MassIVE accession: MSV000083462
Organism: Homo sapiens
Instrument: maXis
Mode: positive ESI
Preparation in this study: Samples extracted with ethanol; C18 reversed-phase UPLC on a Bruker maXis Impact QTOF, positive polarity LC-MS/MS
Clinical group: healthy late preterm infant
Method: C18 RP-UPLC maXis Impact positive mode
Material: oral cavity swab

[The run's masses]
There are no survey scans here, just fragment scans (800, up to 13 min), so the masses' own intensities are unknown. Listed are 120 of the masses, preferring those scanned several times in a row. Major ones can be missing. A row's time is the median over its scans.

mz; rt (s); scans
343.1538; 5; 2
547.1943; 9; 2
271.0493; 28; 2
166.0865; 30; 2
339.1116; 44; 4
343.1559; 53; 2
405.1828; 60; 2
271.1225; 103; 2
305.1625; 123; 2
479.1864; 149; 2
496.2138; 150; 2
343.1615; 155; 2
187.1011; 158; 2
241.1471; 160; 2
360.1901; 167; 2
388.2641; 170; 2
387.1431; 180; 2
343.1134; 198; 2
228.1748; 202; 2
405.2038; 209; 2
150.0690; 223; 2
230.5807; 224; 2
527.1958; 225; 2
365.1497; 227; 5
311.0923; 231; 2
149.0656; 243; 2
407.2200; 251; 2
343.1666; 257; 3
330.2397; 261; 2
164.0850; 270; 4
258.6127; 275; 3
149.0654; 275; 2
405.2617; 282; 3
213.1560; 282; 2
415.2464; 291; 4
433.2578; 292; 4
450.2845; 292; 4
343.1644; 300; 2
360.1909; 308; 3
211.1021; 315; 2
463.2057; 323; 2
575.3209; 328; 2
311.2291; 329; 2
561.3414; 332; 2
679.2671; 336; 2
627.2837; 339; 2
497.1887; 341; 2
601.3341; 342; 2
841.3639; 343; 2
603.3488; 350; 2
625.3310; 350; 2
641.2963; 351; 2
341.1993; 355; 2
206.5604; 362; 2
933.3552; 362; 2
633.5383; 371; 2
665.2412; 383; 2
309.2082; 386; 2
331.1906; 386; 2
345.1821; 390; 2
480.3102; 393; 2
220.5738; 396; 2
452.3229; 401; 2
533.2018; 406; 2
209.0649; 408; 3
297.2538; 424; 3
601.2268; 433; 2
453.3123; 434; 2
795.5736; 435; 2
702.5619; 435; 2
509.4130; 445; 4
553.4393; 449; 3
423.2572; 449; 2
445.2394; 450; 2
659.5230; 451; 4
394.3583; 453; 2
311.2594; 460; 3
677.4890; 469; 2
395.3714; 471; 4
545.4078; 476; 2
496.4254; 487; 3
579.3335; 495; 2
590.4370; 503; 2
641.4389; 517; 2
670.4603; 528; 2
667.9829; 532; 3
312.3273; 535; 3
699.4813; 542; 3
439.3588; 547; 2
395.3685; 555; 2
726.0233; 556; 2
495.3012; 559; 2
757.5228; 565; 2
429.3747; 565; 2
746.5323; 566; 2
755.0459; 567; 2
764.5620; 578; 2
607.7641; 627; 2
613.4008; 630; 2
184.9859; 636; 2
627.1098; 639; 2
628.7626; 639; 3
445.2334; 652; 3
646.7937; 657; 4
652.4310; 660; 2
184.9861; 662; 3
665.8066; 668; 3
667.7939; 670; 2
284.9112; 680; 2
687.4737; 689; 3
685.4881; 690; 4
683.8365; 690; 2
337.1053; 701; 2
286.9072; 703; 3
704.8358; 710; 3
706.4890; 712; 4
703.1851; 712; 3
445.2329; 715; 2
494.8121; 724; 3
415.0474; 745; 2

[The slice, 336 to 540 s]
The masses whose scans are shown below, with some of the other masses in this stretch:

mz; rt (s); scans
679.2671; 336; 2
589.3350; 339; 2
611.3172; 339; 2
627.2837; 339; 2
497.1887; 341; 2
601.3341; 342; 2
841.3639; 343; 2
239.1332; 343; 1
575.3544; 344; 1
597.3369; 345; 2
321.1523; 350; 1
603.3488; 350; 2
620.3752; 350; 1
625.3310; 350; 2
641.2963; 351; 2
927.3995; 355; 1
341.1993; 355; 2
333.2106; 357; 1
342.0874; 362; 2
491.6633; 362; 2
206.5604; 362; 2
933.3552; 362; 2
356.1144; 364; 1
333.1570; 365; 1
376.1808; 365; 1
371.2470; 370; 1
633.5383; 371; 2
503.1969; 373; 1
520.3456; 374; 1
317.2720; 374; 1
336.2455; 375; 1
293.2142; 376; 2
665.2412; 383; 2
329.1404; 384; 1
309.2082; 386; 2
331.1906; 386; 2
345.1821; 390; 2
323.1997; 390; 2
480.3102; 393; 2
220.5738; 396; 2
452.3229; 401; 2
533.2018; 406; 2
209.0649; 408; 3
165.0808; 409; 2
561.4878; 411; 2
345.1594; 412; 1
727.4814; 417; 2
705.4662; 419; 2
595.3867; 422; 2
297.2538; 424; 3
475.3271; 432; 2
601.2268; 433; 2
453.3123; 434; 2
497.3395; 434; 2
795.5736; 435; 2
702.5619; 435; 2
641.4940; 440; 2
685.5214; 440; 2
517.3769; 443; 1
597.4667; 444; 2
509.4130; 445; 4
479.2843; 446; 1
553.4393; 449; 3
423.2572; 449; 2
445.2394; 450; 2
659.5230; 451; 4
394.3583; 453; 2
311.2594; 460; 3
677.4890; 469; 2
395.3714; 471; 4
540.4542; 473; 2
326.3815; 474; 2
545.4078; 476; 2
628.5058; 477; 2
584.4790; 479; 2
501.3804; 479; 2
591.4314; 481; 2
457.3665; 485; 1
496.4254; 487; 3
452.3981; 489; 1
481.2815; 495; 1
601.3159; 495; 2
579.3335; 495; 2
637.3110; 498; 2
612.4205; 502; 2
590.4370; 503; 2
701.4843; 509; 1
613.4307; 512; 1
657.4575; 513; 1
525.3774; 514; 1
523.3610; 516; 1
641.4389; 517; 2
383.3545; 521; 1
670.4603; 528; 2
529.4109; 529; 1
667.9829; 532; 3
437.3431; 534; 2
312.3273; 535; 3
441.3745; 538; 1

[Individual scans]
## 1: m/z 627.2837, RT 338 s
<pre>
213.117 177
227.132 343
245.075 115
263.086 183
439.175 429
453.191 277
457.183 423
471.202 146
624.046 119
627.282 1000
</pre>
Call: Best ion formula, uncertain: C29H48KO12+. This ion alone may not settle the call. Confidence 0.51.
Peak formulas, by exact mass: 245.075 C16H14K+ | 439.175 C20H32KO8+ | 453.191 C21H34KO8+ | 457.183 C20H34KO9+ | 627.282 C29H48KO12+ precursor

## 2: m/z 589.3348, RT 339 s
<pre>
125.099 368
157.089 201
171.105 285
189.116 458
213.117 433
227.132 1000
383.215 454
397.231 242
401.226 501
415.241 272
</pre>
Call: No formula scored well. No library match.

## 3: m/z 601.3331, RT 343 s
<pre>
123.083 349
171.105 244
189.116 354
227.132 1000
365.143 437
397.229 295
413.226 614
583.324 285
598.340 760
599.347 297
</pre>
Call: Neutral losses: H2O to 583.324. No formula scored well. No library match.

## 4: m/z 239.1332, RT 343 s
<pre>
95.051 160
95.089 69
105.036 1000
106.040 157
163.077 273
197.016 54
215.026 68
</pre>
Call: Ranked ion formulas (unconfirmed): C10H23O4S+, score 0.12. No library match.

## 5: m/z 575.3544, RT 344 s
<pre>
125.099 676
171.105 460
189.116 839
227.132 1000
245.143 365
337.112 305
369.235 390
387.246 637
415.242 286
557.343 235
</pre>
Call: Neutral losses: H2O to 557.343. No formula scored well. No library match.

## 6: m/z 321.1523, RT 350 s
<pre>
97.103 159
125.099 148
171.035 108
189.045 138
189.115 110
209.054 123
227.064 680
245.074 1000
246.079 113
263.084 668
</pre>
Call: Likely metal adduct ion. Confidence 0.56.

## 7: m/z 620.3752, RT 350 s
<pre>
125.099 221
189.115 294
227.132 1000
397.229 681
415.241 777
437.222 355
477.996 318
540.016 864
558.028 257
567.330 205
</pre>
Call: No formula scored well. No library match.

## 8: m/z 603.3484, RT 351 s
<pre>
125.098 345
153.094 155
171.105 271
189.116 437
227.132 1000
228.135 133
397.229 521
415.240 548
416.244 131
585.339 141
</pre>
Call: Neutral losses: H2O to 585.339. No formula scored well. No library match.

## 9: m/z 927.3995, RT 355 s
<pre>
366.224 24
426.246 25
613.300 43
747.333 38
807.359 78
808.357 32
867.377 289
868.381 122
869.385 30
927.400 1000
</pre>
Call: Neutral losses: C2H4O2 to 867.377, C6H12O6 to 747.333. No formula scored well. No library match.

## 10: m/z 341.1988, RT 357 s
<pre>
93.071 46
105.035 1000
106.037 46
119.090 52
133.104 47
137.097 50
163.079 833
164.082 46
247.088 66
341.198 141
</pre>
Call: Best ion formula, uncertain: C18H29O6+. The call may need more than this one scan. Confidence 0.52.
Structure candidates for C18H28O6 [M+H]+, most likely first: CC(C)(C)c1cc(CCC(=O)OCC(CO)(CO)CO)ccc1O (in silico) 10% | something else 90%
Peak formulas, by exact mass: 93.071 C7H9+ | 105.035 C7H5O+ | 137.097 C9H13O+ | 341.198 C18H29O6+ precursor

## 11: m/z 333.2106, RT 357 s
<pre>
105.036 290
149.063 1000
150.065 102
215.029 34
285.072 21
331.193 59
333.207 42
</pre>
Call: Ranked ion formulas (unconfirmed): C17H33O4S+, score 0.20. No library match.

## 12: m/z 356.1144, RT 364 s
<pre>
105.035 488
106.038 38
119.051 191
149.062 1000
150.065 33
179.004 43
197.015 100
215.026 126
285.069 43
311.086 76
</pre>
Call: Ranked ion formulas (unconfirmed): C18H19N3O3P+, score 0.13. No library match.

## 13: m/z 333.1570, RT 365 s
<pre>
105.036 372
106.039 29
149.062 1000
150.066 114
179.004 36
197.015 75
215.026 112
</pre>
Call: Ranked ion formulas (unconfirmed): C14H26N2O5P+, score 0.16. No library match.

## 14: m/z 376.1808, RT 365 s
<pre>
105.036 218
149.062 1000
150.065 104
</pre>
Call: Best ion formula, uncertain: C20H26NO6+. This scan alone may not settle the call. Much of the strong signal is not assigned to this ion.

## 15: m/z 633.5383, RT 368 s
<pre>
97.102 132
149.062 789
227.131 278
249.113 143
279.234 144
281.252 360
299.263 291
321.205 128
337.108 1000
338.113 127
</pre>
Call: Best ion formula, uncertain: C36H73O8+. This scan alone may not settle the call.

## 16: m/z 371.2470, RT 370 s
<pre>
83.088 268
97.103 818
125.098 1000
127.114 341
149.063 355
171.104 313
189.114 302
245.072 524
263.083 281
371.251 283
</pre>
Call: Small ions: 97.103 C7H13+. No formula scored well. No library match.

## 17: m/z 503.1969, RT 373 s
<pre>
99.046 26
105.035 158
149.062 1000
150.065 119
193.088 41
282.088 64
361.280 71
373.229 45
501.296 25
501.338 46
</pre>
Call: Best ion formula, uncertain: C26H31O10+. This scan alone may not settle the call. Confidence 0.71.
Structure candidates for C26H30O10 [M+H]+, most likely first: O=C(CCC(=O)OCCOCCOC(=O)c1ccccc1)OCCOCCOC(=O)c1ccccc1 (in silico) 10% | something else 90%
Peak formulas, by exact mass: 105.035 C7H5O+ | 149.062 C9H9O2+ | 193.088 C11H13O3+

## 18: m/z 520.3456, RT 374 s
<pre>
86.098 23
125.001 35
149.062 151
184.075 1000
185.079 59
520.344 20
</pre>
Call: Likely formula C26H50NO7P ([M+H]+, ion C26H51NO7P+). Confidence 0.90. Likely class: Glycerophospholipids.
Peak formulas, by exact mass: 149.062 C9H9O2+ | 520.344 C26H51NO7P+ precursor

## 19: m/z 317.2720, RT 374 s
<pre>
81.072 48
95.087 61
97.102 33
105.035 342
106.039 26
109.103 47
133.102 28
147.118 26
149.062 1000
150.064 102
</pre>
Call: Likely formula C18H36O4 ([M+H]+, ion C18H37O4+). Much of the strong signal is not assigned to this ion.

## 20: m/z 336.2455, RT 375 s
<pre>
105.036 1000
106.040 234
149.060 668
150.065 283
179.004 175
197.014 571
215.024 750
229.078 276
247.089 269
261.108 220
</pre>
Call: No formula scored well. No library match.

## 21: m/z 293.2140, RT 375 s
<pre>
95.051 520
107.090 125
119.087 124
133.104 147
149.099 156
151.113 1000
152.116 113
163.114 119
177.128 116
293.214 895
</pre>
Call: Composition C18H29O3+; not identified further. This scan alone may not settle the call. Confidence 0.98.
Peak formulas, by exact mass: 95.051 C6H7O+ | 119.087 C9H11+ | 151.113 C10H15O+ | 163.114 C11H15O+ | 177.128 C12H17O+ | 293.214 C18H29O3+ precursor

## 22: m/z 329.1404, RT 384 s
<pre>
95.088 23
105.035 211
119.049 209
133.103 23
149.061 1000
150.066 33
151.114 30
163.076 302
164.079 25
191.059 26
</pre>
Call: [M+H]+ of C19H20O5; best candidate, uncertain: 2-(2-benzoyloxyethoxy)ethyl 4-methylbenzoate, Cc1ccc(C(=O)OCCOCCOC(=O)c2ccccc2)cc1. Confidence 0.60. Likely class: Benzene and substituted derivatives.
Structure candidates for C19H20O5 [M+H]+, most likely first: 2-(2-benzoyloxyethoxy)ethyl 4-methylbenzoate, Cc1ccc(C(=O)OCCOCCOC(=O)c2ccccc2)cc1 60% | something else 40%
Peak formulas, by exact mass: 105.035 C7H5O+ | 119.049 C8H7O+ | 149.061 C9H9O2+ | 163.076 C10H11O2+

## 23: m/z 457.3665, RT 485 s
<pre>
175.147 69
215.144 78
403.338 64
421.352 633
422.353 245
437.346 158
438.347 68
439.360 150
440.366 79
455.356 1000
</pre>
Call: Ranked ion formulas (unconfirmed): C30H49O3+, score 0.57. Assuming C30H49O3+: fragments: 439.360 C30H47O2+, 421.352 C30H45O+, 403.338 C30H43+, 215.144 C15H19O+, 175.147 C13H19+. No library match.

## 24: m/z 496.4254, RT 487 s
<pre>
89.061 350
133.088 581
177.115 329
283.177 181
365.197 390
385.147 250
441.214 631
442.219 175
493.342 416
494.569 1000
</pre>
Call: Best ion formula, uncertain: C26H58NO7+. This scan alone may not settle the call. Much of the strong signal is not assigned to this ion.

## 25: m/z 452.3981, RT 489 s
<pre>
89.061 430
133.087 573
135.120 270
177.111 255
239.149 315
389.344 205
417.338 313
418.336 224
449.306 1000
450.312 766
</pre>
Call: Composition C24H54NO6+; not identified further. This scan alone may not settle the call. Much of the strong signal is not assigned to this ion.

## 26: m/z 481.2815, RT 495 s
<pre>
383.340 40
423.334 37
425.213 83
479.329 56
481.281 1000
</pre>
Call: Best ion formula, uncertain: C32H37N2O2+. This scan alone may not settle the call.

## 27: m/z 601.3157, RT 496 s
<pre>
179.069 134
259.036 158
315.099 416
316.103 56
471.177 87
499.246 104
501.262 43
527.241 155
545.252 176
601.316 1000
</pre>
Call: Likely formula C28H51O10P ([M+Na]+, ion C28H51NaO10P+). This scan alone may not settle the call. Confidence 0.78.
Peak formulas, by exact mass: 471.177 C20H33NaO9P+ | 527.241 C24H41NaO9P+ (loss of C4H10O) | 545.252 C24H43NaO10P+ (loss of C4H8) | 601.316 C28H51NaO10P+ precursor

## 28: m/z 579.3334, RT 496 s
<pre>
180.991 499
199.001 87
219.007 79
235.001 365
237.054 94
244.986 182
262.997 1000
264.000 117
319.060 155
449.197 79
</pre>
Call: Comes out with scan 27, and the two masses fit one molecule, C28H51O10P, as [M+Na]+ there and [M+H]+ here. The ion is then C28H52O10P+.
Structure candidates for C28H51O10P [M+H]+, most likely first: CCCCOC(=O)CC(C(=O)OCCCC)P(=O)(OCCCC)C(CC(=O)OCCCC)C(=O)OCCCC (in silico) 13% | something else 87%
Peak formulas, by exact mass: 180.991 C4H6O6P+ | 244.986 C8H6O7P+ | 449.197 C20H34O9P+

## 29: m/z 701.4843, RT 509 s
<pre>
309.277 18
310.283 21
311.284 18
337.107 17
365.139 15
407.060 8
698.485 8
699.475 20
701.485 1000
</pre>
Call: Best ion formula, uncertain: C36H70NaO11+. This scan alone may not settle the call.

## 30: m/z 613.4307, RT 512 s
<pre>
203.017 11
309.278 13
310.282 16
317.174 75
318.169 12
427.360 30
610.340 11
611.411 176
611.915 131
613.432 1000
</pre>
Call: Best ion formula, uncertain: C32H62NaO9+. This ion alone may not settle the call.

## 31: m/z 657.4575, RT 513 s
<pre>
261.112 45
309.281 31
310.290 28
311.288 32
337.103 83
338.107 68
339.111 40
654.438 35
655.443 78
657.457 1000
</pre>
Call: Composition C34H66NaO10+; not identified further. This ion alone may not settle the call.

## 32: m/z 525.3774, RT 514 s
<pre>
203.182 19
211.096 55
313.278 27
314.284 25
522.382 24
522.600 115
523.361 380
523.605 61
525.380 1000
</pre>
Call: Composition C28H54NaO7+; not identified further. This scan alone may not settle the call.

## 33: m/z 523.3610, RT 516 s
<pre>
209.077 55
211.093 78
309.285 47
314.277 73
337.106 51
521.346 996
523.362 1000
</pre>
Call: Best ion formula, uncertain: C28H52NaO7+.

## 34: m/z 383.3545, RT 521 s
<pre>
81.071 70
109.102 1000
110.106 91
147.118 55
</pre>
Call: Likely formula C24H46O3 ([M+H]+, ion C24H47O3+). Confidence 0.81.
Peak formulas, by exact mass: 81.071 C6H9+ | 109.102 C8H13+ | 147.118 C11H15+

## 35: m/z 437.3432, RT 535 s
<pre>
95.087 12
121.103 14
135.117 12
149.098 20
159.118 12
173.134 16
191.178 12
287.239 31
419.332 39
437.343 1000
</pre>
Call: Likely formula C30H44O2 ([M+H]+, ion C30H45O2+). Confidence 0.74. Likely class: Prenol lipids.
Structure candidates for C30H44O2 [M+H]+, most likely first: CC1CCC2(C)CCC3(C)C(=CC(=O)C4C5(C)C=CC(=O)C(C)(C)C5CCC43C)C2C1C (in silico) 7% | CC1(C)CCC2(C)CCC3(C)C(=CC(=O)C4C5(C)C=CC(=O)C(C)(C)C5CCC43C)C2C1 (in silico) 5% | something else 88%
Peak formulas, by exact mass: 95.087 C7H11+ | 121.103 C9H13+ | 135.117 C10H15+ | 149.098 C10H13O+ | 159.118 C12H15+ | 173.134 C13H17+ | 191.178 C14H23+ | 287.239 C20H31O+ | 419.332 C30H43O+ (loss of H2O) | 437.343 C30H45O2+ precursor

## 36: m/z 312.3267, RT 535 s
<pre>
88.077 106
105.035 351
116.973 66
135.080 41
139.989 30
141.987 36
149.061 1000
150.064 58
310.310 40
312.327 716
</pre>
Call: Composition C20H42NO+; not identified further. This scan alone may not settle the call.

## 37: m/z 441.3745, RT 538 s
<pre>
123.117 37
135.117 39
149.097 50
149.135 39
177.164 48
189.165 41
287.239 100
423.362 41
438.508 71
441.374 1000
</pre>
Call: Composition C30H49O2+; not identified further. This scan alone may not settle the call. Confidence 0.94.
Structure candidates for C30H48O2 [M+H]+, most likely first: 11-oxo-alpha-amyrin, CC1CCC2(C)CCC3(C)C(=CC(=O)C4C5(C)CCC(O)C(C)(C)C5CCC43C)C2C1C 12% | something else 88%
Peak formulas, by exact mass: 123.117 C9H15+ | 135.117 C10H15+ | 149.097 C10H13O+ | 177.164 C13H21+ | 189.165 C14H21+ | 287.239 C20H31O+ | 423.362 C30H47O+ (loss of H2O) | 441.374 C30H49O2+ precursor

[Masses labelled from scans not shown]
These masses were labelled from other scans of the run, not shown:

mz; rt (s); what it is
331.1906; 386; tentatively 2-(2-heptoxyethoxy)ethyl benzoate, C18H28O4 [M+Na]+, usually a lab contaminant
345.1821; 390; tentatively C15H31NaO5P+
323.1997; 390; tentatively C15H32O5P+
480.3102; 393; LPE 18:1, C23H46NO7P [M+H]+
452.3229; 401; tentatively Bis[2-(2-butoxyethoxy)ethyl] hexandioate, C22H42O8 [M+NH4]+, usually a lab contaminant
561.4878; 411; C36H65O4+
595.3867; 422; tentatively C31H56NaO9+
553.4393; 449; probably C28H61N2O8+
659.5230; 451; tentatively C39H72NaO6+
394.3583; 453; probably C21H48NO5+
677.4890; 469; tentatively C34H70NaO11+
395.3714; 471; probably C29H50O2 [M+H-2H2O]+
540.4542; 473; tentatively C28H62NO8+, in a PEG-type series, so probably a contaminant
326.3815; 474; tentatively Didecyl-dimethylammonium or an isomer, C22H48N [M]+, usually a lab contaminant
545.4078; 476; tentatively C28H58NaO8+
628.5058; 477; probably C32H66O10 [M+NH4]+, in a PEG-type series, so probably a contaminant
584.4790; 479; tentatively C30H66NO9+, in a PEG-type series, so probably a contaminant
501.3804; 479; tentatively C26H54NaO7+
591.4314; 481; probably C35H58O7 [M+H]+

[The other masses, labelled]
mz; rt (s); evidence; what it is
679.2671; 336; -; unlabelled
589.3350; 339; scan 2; unlabelled
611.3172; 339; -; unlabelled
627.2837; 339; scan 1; tentatively C29H48KO12+
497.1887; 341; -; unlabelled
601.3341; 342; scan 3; unlabelled
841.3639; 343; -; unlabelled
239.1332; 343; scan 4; unlabelled
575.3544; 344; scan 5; unlabelled
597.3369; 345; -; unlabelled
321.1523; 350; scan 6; probably a metal adduct ion
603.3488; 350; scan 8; unlabelled
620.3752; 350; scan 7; unlabelled
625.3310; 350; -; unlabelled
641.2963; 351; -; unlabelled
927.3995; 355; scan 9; unlabelled
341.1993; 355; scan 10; tentatively C18H29O6+
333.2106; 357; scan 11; unlabelled
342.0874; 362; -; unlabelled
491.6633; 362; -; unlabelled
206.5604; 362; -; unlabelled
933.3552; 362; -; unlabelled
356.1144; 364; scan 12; unlabelled
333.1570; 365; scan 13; unlabelled
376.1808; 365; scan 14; tentatively C20H26NO6+ (the spectrum may be mixed)
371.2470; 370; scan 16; unlabelled
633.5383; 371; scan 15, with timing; probably [2M+H]+ of the molecule that gives 317.2720 (C18H36O4)
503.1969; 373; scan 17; tentatively C26H31O10+
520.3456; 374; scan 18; probably C26H50NO7P [M+H]+
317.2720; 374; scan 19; probably C18H36O4 [M+H]+ (the spectrum may be mixed)
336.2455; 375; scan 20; unlabelled
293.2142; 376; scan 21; probably C18H29O3+
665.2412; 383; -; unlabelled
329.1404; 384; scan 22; tentatively 2-(2-benzoyloxyethoxy)ethyl 4-methylbenzoate, C19H20O5 [M+H]+, usually a lab contaminant
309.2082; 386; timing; probably [M+H]+ of the molecule that gives 331.1906 (tentatively 2-(2-heptoxyethoxy)ethyl benzoate), usually a lab contaminant
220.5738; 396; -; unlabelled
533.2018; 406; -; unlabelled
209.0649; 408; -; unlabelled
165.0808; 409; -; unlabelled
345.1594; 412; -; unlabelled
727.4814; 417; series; likely a PEG-type polymer or detergent, one of a series 44.026 Da apart in neutral mass
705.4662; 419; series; likely a PEG-type polymer or detergent, one of a series 44.026 Da apart in neutral mass
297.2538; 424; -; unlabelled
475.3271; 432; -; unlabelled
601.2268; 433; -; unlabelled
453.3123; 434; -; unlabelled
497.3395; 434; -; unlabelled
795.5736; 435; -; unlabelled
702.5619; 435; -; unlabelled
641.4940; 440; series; likely a PEG-type polymer or detergent, one of a series 44.026 Da apart in neutral mass
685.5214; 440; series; likely a PEG-type polymer or detergent, one of a series 44.026 Da apart in neutral mass
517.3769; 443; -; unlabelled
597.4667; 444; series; likely a PEG-type polymer or detergent, one of a series 44.026 Da apart in neutral mass
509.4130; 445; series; likely a PEG-type polymer or detergent, one of a series 44.026 Da apart in neutral mass
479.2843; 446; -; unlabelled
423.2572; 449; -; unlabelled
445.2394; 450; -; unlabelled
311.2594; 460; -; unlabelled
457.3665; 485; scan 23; unlabelled
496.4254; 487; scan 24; tentatively C26H58NO7+ (the spectrum may be mixed), in a PEG-type series, so probably a contaminant
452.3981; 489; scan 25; probably C24H54NO6+ (the spectrum may be mixed), in a PEG-type series, so probably a contaminant
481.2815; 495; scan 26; tentatively C32H37N2O2+
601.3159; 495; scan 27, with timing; probably [M+Na]+ of the molecule that gives 579.3335 (C28H51O10P)
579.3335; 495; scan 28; probably C28H51O10P [M+H]+
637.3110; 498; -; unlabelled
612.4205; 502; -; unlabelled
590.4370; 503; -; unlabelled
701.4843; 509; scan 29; tentatively C36H70NaO11+
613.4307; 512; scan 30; tentatively C32H62NaO9+
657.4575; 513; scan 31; probably C34H66NaO10+
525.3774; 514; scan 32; probably C28H54NaO7+
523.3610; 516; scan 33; tentatively C28H52NaO7+
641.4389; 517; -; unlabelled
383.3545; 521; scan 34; probably C24H46O3 [M+H]+
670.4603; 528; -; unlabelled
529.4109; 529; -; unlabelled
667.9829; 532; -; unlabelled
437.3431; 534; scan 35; probably C30H44O2 [M+H]+
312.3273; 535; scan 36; probably C20H42NO+
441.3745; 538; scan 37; probably C30H49O2+

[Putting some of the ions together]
- At 374 s, 2 masses probably come from one molecule, C18H36O4: 317.2720 [M+H]+ and 633.5383 [2M+H]+.
- At 386 s, 2 masses probably come from one molecule, tentatively 2-(2-heptoxyethoxy)ethyl benzoate (C18H28O4), usually a lab contaminant: 331.1906 [M+Na]+ and 309.2082 [M+H]+.
- At 495 s, 2 masses probably come from one molecule, C28H51O10P: 579.3335 [M+H]+ and 601.3159 [M+Na]+.